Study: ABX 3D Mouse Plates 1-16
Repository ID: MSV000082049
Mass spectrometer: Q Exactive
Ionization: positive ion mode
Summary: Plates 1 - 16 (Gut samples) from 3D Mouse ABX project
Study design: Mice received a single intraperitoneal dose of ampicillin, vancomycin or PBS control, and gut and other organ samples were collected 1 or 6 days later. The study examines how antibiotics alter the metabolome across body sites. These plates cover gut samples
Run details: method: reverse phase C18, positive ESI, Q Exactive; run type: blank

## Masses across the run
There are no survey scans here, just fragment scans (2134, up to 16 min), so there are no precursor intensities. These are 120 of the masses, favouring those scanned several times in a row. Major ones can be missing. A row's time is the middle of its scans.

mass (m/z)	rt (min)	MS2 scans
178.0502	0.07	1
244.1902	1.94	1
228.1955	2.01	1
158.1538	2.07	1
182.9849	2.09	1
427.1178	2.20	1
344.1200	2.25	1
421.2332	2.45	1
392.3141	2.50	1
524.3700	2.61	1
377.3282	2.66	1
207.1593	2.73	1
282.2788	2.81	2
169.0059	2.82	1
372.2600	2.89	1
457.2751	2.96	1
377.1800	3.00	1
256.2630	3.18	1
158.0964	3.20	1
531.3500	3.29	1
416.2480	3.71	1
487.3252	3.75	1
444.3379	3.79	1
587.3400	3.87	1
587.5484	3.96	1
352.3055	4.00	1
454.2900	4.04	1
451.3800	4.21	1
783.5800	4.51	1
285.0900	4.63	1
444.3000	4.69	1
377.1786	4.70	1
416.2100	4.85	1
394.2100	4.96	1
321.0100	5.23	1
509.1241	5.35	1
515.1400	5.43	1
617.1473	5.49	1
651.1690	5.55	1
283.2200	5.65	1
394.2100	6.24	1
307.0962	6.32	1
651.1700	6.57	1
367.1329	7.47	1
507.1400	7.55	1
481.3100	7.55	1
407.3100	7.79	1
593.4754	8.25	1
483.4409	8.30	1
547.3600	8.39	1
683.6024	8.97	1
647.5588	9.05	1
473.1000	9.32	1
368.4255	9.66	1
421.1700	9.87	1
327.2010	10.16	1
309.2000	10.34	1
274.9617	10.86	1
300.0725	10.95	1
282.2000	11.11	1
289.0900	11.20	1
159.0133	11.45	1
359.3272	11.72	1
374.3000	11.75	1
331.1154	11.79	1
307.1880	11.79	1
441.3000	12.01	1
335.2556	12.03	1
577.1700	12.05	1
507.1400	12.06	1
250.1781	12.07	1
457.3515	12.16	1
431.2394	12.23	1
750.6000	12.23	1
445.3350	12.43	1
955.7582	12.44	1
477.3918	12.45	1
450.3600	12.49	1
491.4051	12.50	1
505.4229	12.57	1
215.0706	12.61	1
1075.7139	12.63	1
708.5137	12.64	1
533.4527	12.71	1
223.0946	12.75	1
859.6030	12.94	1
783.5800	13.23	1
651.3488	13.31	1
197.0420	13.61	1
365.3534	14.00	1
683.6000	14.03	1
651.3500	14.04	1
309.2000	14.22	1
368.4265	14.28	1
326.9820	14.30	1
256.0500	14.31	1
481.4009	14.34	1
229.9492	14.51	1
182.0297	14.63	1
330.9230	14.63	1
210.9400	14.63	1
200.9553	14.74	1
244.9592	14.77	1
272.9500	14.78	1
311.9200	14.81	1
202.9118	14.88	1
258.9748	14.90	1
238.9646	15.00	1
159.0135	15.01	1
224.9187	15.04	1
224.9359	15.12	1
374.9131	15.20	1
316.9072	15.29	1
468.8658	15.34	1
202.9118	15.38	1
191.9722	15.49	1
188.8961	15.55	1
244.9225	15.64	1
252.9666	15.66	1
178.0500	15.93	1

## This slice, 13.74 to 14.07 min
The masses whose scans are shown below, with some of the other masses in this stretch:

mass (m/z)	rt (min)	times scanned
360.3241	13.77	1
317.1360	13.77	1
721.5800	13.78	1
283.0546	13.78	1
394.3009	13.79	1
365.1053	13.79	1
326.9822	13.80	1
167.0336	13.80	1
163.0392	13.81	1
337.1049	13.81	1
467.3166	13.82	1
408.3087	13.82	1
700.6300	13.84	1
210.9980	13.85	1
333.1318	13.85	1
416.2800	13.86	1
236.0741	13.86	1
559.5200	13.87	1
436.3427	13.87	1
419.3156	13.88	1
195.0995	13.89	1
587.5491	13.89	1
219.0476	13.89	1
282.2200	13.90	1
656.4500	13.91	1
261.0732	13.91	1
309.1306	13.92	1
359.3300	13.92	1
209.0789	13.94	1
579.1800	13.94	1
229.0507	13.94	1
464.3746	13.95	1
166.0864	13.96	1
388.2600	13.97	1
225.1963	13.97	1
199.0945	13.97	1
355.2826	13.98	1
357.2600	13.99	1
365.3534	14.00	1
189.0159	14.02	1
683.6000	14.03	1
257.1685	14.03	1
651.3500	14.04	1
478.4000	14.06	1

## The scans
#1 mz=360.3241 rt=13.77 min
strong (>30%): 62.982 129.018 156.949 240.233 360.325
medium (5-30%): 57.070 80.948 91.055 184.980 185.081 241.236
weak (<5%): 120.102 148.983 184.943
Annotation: Low-mass fragments fit 91.055 C7H7+, 57.070 C4H9+.

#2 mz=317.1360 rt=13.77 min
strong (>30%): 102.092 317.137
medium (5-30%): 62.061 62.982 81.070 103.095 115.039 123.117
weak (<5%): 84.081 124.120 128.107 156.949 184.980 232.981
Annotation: Low-mass fragments fit 123.117 C9H15+, 115.039 C5H7O3+, 81.070 C6H9+, 62.061 C2H8NO+.

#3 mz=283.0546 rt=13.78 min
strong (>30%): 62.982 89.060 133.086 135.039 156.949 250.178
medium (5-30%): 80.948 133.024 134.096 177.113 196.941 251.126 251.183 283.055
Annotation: Low-mass fragments fit 89.060 C4H9O2+. Often a marker: 89.060 (polyethylene glycol unit); isomers are possible.

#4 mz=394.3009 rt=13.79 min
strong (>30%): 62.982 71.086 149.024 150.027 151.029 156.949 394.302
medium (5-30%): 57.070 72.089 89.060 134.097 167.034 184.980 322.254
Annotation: Low-mass fragments fit 134.097 C9H12N+, 89.060 C4H9O2+, 71.086 C5H11+, 57.070 C4H9+.

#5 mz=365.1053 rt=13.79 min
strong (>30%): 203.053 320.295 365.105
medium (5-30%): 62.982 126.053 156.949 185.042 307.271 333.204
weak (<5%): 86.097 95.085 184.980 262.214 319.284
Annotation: Neutral losses: C6H10O5 to 203.053, C6H12O6 to 185.042.

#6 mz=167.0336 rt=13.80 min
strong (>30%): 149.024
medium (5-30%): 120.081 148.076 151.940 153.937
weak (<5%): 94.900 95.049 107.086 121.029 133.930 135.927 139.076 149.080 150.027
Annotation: Likely formula C8H6O4 ([M+H]+, ion C8H7O4+). Confidence 0.98.
Fragment ions: m/z 149.024 C8H5O3+ loss of H2O

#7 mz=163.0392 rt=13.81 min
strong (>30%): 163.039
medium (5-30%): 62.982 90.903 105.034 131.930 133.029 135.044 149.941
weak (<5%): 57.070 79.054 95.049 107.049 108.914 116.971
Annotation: Composition C9H7O3+; not identified further.

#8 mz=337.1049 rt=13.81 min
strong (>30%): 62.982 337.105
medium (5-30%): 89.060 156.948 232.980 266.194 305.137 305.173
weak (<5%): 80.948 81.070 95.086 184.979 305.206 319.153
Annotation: Low-mass fragments fit 95.086 C7H11+, 89.060 C4H9O2+, 81.070 C6H9+. Often a marker: 89.060 (polyethylene glycol unit); isomers are possible.

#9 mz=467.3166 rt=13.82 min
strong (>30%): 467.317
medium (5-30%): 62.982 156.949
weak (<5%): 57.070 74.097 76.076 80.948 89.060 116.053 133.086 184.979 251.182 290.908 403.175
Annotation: Low-mass fragments fit 89.060 C4H9O2+, 76.076 C3H10NO+, 74.097 C4H12N+, 57.070 C4H9+. Often a marker: 89.060 (polyethylene glycol unit); isomers are possible.

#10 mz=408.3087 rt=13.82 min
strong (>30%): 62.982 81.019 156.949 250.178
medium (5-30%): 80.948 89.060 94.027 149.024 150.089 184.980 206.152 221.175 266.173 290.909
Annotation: Low-mass fragments fit 89.060 C4H9O2+. Often a marker: 89.060 (polyethylene glycol unit); isomers are possible.

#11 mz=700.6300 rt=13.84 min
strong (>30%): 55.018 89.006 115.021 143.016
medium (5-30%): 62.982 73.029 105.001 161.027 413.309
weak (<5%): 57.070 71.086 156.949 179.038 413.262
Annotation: Low-mass fragments fit 73.029 C3H5O2+, 55.018 C3H3O+.

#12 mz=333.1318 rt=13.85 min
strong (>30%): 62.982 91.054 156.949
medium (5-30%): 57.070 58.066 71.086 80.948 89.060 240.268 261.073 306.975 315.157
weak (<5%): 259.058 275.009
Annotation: Low-mass fragments fit 91.054 C7H7+, 89.060 C4H9O2+, 71.086 C5H11+, 58.066 C3H8N+, 57.070 C4H9+. Often a marker: 91.054 (benzyl or tropylium), 89.060 (polyethylene glycol unit); isomers are possible.

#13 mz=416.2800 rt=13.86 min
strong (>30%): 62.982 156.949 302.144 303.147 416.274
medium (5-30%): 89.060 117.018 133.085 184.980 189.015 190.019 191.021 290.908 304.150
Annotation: Low-mass fragments fit 89.060 C4H9O2+. Often a marker: 89.060 (polyethylene glycol unit); isomers are possible.

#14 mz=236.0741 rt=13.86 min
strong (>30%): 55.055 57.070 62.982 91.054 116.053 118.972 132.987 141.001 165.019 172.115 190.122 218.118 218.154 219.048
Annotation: Best ion formula, uncertain: C12H14NO2S+.

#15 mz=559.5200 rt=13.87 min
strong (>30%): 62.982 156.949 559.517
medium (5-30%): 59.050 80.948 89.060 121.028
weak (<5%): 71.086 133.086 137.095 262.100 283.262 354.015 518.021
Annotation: Low-mass fragments fit 89.060 C4H9O2+, 71.086 C5H11+, 59.050 C3H7O+.

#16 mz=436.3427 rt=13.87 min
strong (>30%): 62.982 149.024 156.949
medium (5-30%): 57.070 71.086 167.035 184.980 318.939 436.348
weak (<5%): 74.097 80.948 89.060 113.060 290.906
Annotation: Composition C26H46NO4+; not identified further. Confidence 0.96. Likely class: Benzene and substituted derivatives.
Fragment ions: m/z 436.348 C26H46NO4+ (precursor) | m/z 167.035 C8H7O4+ | m/z 149.024 C8H5O3+ | m/z 113.060 C6H9O2+ | m/z 71.086 C5H11+ | m/z 57.070 C4H9+
Chance of each structure for C26H42O4 [M+NH4]+: Diisononyl phthalate, CC(C)CCCCCCOC(=O)c1ccccc1C(=O)OCCCCCCC(C)C (34%) | Dinonyl phthalate, CCCCCCCCCOC(=O)c1ccccc1C(=O)OCCCCCCCCC (5%) | Octyl decyl phthalate, CCCCCCCCCCOC(=O)c1ccccc1C(=O)OCCCCCCCC (4%) | none of these (57%)

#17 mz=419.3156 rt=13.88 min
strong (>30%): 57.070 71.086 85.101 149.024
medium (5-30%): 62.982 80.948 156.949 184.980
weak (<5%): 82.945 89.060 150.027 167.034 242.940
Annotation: Likely formula C26H42O4 ([M+H]+, ion C26H43O4+). Confidence 0.96. Likely class: Benzene and substituted derivatives.
Fragment ions: m/z 149.024 C8H5O3+ | m/z 85.101 C6H13+ | m/z 71.086 C5H11+ | m/z 57.070 C4H9+

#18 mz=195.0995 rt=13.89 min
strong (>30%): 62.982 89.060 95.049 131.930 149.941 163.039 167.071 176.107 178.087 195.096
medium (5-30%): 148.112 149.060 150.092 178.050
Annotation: Best ion formula, uncertain: C9H16NaO3+. The call may need more than this one scan.

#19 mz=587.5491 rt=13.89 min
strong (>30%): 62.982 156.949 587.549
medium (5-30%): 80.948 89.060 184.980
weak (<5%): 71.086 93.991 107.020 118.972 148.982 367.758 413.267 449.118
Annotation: Best ion formula, uncertain: C36H72N2NaO2+. Another ion of the same compound would help confirm this.

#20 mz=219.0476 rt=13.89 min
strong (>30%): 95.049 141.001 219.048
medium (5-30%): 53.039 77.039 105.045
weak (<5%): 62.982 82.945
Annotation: [M+H]+ of C12H10O2S, probably Diphenylsulfone, O=S(=O)(c1ccccc1)c1ccccc1. Confidence 0.90. Likely class: Benzene and substituted derivatives.
Fragment ions: m/z 219.048 C12H11O2S+ (precursor) | m/z 141.001 C6H5O2S+ (*S(=O)(=O)c1ccccc1) | m/z 95.049 C6H7O+ | m/z 77.039 C6H5+ phenyl | m/z 53.039 C4H5+
Chance of each structure for C12H10O2S [M+H]+: Diphenylsulfone, O=S(=O)(c1ccccc1)c1ccccc1 (90%) | none of these (10%)

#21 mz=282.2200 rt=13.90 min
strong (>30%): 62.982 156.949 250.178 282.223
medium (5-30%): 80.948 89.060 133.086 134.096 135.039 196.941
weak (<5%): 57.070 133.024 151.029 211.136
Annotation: Low-mass fragments fit 134.096 C9H12N+, 57.070 C4H9+.

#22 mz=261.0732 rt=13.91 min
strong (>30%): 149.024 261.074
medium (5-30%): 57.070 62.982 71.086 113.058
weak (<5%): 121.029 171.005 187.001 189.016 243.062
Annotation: Likely formula C12H14O5 ([M+Na]+, ion C12H14NaO5+). Confidence 0.98.
Fragment ions: m/z 261.074 C12H14NaO5+ (precursor) | m/z 149.024 C8H5O3+ | m/z 113.058 C4H10NaO2+ | m/z 71.086 C5H11+ | m/z 57.070 C4H9+

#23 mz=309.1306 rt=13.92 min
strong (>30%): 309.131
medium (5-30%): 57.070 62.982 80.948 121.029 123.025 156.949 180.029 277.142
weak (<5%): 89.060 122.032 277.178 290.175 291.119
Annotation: Low-mass fragments fit 89.060 C4H9O2+, 57.070 C4H9+.

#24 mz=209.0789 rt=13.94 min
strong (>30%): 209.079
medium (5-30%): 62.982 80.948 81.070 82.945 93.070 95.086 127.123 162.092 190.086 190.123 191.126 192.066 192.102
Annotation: Low-mass fragments fit 95.086 C7H11+, 93.070 C7H9+, 81.070 C6H9+.

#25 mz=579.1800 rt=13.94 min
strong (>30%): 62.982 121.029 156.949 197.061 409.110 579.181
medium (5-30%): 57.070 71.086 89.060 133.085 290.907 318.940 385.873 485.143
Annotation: Low-mass fragments fit 89.060 C4H9O2+, 71.086 C5H11+, 57.070 C4H9+.

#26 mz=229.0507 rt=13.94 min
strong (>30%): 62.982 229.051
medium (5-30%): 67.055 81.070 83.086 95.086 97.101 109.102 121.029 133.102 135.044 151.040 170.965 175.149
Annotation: Unknown.

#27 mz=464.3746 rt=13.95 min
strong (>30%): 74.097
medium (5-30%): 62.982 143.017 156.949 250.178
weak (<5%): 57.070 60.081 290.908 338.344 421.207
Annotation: Ranked ion formulas (unconfirmed): C28H50NO4+, score 0.55. Top candidate: [M+H]+ of C28H49NO4. Low-mass fragments fit 74.097 C4H12N+.

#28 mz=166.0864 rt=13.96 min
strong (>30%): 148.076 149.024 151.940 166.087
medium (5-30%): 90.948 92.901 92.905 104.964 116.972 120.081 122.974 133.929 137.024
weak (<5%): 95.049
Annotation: Likely formula C9H11NO2 ([M+H]+, ion C9H12NO2+).

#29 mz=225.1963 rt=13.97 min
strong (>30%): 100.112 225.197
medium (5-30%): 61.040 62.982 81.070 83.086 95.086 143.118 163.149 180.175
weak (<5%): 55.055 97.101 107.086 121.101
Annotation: Tentatively Dicyclohexylurea, O=C(NC1CCCCC1)NC1CCCCC1 or a related isomer (C13H24N2O, [M+H]+). Confidence 0.69.
Fragment ions: m/z 225.197 C13H25N2O+ (precursor) | m/z 180.175 C12H22N+ loss of CH3NO | m/z 163.149 C12H19+ loss of CH6N2O | m/z 143.118 C7H15N2O+ loss of C6H10 | m/z 121.101 C9H13+ | m/z 107.086 C8H11+ | m/z 100.112 C6H14N+ | m/z 97.101 C7H13+ | m/z 95.086 C7H11+ | m/z 83.086 C6H11+ | m/z 81.070 C6H9+ | m/z 55.055 C4H7+
Chance of each structure for C13H24N2O [M+H]+: Dicyclohexylurea, O=C(NC1CCCCC1)NC1CCCCC1 (37%) | none of these (63%)

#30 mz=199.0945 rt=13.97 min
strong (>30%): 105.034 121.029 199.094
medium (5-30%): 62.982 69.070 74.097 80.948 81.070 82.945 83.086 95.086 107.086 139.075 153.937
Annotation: Low-mass fragments fit 83.086 C6H11+, 69.070 C5H9+.

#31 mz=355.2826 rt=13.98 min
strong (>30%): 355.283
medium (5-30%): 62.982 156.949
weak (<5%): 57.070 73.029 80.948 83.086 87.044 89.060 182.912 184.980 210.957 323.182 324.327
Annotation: Low-mass fragments fit 89.060 C4H9O2+, 83.086 C6H11+, 73.029 C3H5O2+, 57.070 C4H9+.

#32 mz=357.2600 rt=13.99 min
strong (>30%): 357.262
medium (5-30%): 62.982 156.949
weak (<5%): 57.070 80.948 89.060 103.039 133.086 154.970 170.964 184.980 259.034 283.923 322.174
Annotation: Low-mass fragments fit 103.039 C4H7O3+, 89.060 C4H9O2+, 57.070 C4H9+. Often a marker: 89.060 (polyethylene glycol unit); isomers are possible.

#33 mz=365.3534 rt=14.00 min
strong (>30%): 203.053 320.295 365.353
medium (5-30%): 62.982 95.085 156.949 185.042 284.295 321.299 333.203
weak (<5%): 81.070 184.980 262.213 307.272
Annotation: Likely formula C23H44N2O ([M+H]+, ion C23H45N2O+). Confidence 0.80.
Fragment ions: m/z 365.353 C23H45N2O+ (precursor) | m/z 320.295 C21H38NO+ loss of C2H7N | m/z 284.295 C18H38NO+ loss of C5H7N | m/z 95.085 C7H11+ | m/z 81.070 C6H9+
Chance of each structure: N-[3-(dimethylamino)propyl]octadeca-9,12-dienamide, CCCCCC=CCC=CCCCCCCCC(=O)NCCCN(C)C as [M+H]+ (29%) | N-[3-(dimethylamino)propyl]-12-hydroxyoctadec-9-enamide, CCCCCCC(O)CC=CCCCCCCCC(=O)NCCCN(C)C as [M+H-H2O]+ (15%) | N-[3-(ethylamino)propyl]octadeca-9,12-dienamide, CCCCCC=CCC=CCCCCCCCC(=O)NCCCNCC as [M+H]+ (4%) | none of these (52%)

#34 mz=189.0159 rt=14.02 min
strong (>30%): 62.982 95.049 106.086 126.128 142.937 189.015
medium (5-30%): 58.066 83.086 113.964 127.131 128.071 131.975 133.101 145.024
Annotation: Unknown.

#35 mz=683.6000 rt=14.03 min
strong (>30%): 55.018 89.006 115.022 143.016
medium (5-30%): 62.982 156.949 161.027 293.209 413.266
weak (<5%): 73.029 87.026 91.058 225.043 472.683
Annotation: Ranked ion formulas (unconfirmed): C42H83O4S+, score 0.15. Low-mass fragments fit 55.018 C3H3O+.

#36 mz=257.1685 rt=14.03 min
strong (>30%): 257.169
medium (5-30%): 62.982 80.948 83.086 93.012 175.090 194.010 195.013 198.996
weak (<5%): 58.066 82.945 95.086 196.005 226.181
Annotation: Best ion formula, uncertain: C13H25N2OS+.

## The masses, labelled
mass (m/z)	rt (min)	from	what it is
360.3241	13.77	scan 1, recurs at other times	no label (perhaps background, or a peak's tail)
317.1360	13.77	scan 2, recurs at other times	no label (perhaps background, or a peak's tail)
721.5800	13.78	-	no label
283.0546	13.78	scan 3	no label
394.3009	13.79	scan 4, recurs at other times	no label (perhaps background, or a peak's tail)
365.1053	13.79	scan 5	no label
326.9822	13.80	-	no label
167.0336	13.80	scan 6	probably C8H6O4 [M+H]+
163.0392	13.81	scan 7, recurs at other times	probably C9H7O3+ (perhaps background, or a peak's tail)
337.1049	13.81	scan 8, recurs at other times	no label (perhaps background, or a peak's tail)
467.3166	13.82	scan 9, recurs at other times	no label (perhaps background, or a peak's tail)
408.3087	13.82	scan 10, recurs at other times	no label (perhaps background, or a peak's tail)
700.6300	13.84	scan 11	no label
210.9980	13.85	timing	probably [M+2Na-H]+ of the molecule that gives 167.0336 (C8H6O4)
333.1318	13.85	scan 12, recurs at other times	no label (perhaps background, or a peak's tail)
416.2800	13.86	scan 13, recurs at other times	no label (perhaps background, or a peak's tail)
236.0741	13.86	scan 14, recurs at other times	tentatively C12H14NO2S+ (perhaps background, or a peak's tail)
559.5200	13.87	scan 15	no label
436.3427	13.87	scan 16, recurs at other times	C26H46NO4+ (perhaps background, or a peak's tail)
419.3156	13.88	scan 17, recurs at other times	probably C26H42O4 [M+H]+ (perhaps background, or a peak's tail)
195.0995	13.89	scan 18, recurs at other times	tentatively C9H16NaO3+ (perhaps background, or a peak's tail)
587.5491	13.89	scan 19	tentatively C36H72N2NaO2+
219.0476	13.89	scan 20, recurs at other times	likely Diphenylsulfone, C12H10O2S [M+H]+, usually a lab contaminant (perhaps background, or a peak's tail)
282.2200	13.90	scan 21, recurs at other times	no label (perhaps background, or a peak's tail)
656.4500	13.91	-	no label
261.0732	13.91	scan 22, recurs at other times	probably C12H14O5 [M+Na]+ (perhaps background, or a peak's tail)
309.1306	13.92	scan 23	no label
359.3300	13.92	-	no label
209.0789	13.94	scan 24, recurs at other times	no label (perhaps background, or a peak's tail)
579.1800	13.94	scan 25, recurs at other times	no label (perhaps background, or a peak's tail)
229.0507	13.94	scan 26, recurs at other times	no label (perhaps background, or a peak's tail)
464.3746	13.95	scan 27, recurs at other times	no label (perhaps background, or a peak's tail)
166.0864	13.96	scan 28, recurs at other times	probably C9H11NO2 [M+H]+ (perhaps background, or a peak's tail)
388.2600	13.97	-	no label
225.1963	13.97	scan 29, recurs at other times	tentatively Dicyclohexylurea or an isomer, C13H24N2O [M+H]+, usually a lab contaminant (perhaps background, or a peak's tail)
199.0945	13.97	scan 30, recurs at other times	no label (perhaps background, or a peak's tail)
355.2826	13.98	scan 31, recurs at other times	no label (perhaps background, or a peak's tail)
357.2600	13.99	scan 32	no label
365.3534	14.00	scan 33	probably C23H44N2O [M+H]+
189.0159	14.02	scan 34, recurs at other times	no label (perhaps background, or a peak's tail)
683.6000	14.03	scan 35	no label
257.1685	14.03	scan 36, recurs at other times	tentatively C13H25N2OS+ (perhaps background, or a peak's tail)
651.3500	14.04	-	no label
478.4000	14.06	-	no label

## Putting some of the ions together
- At 13.80 min, 2 masses probably come from one molecule, C8H6O4: 167.0336 [M+H]+ and 210.9980 [M+2Na-H]+.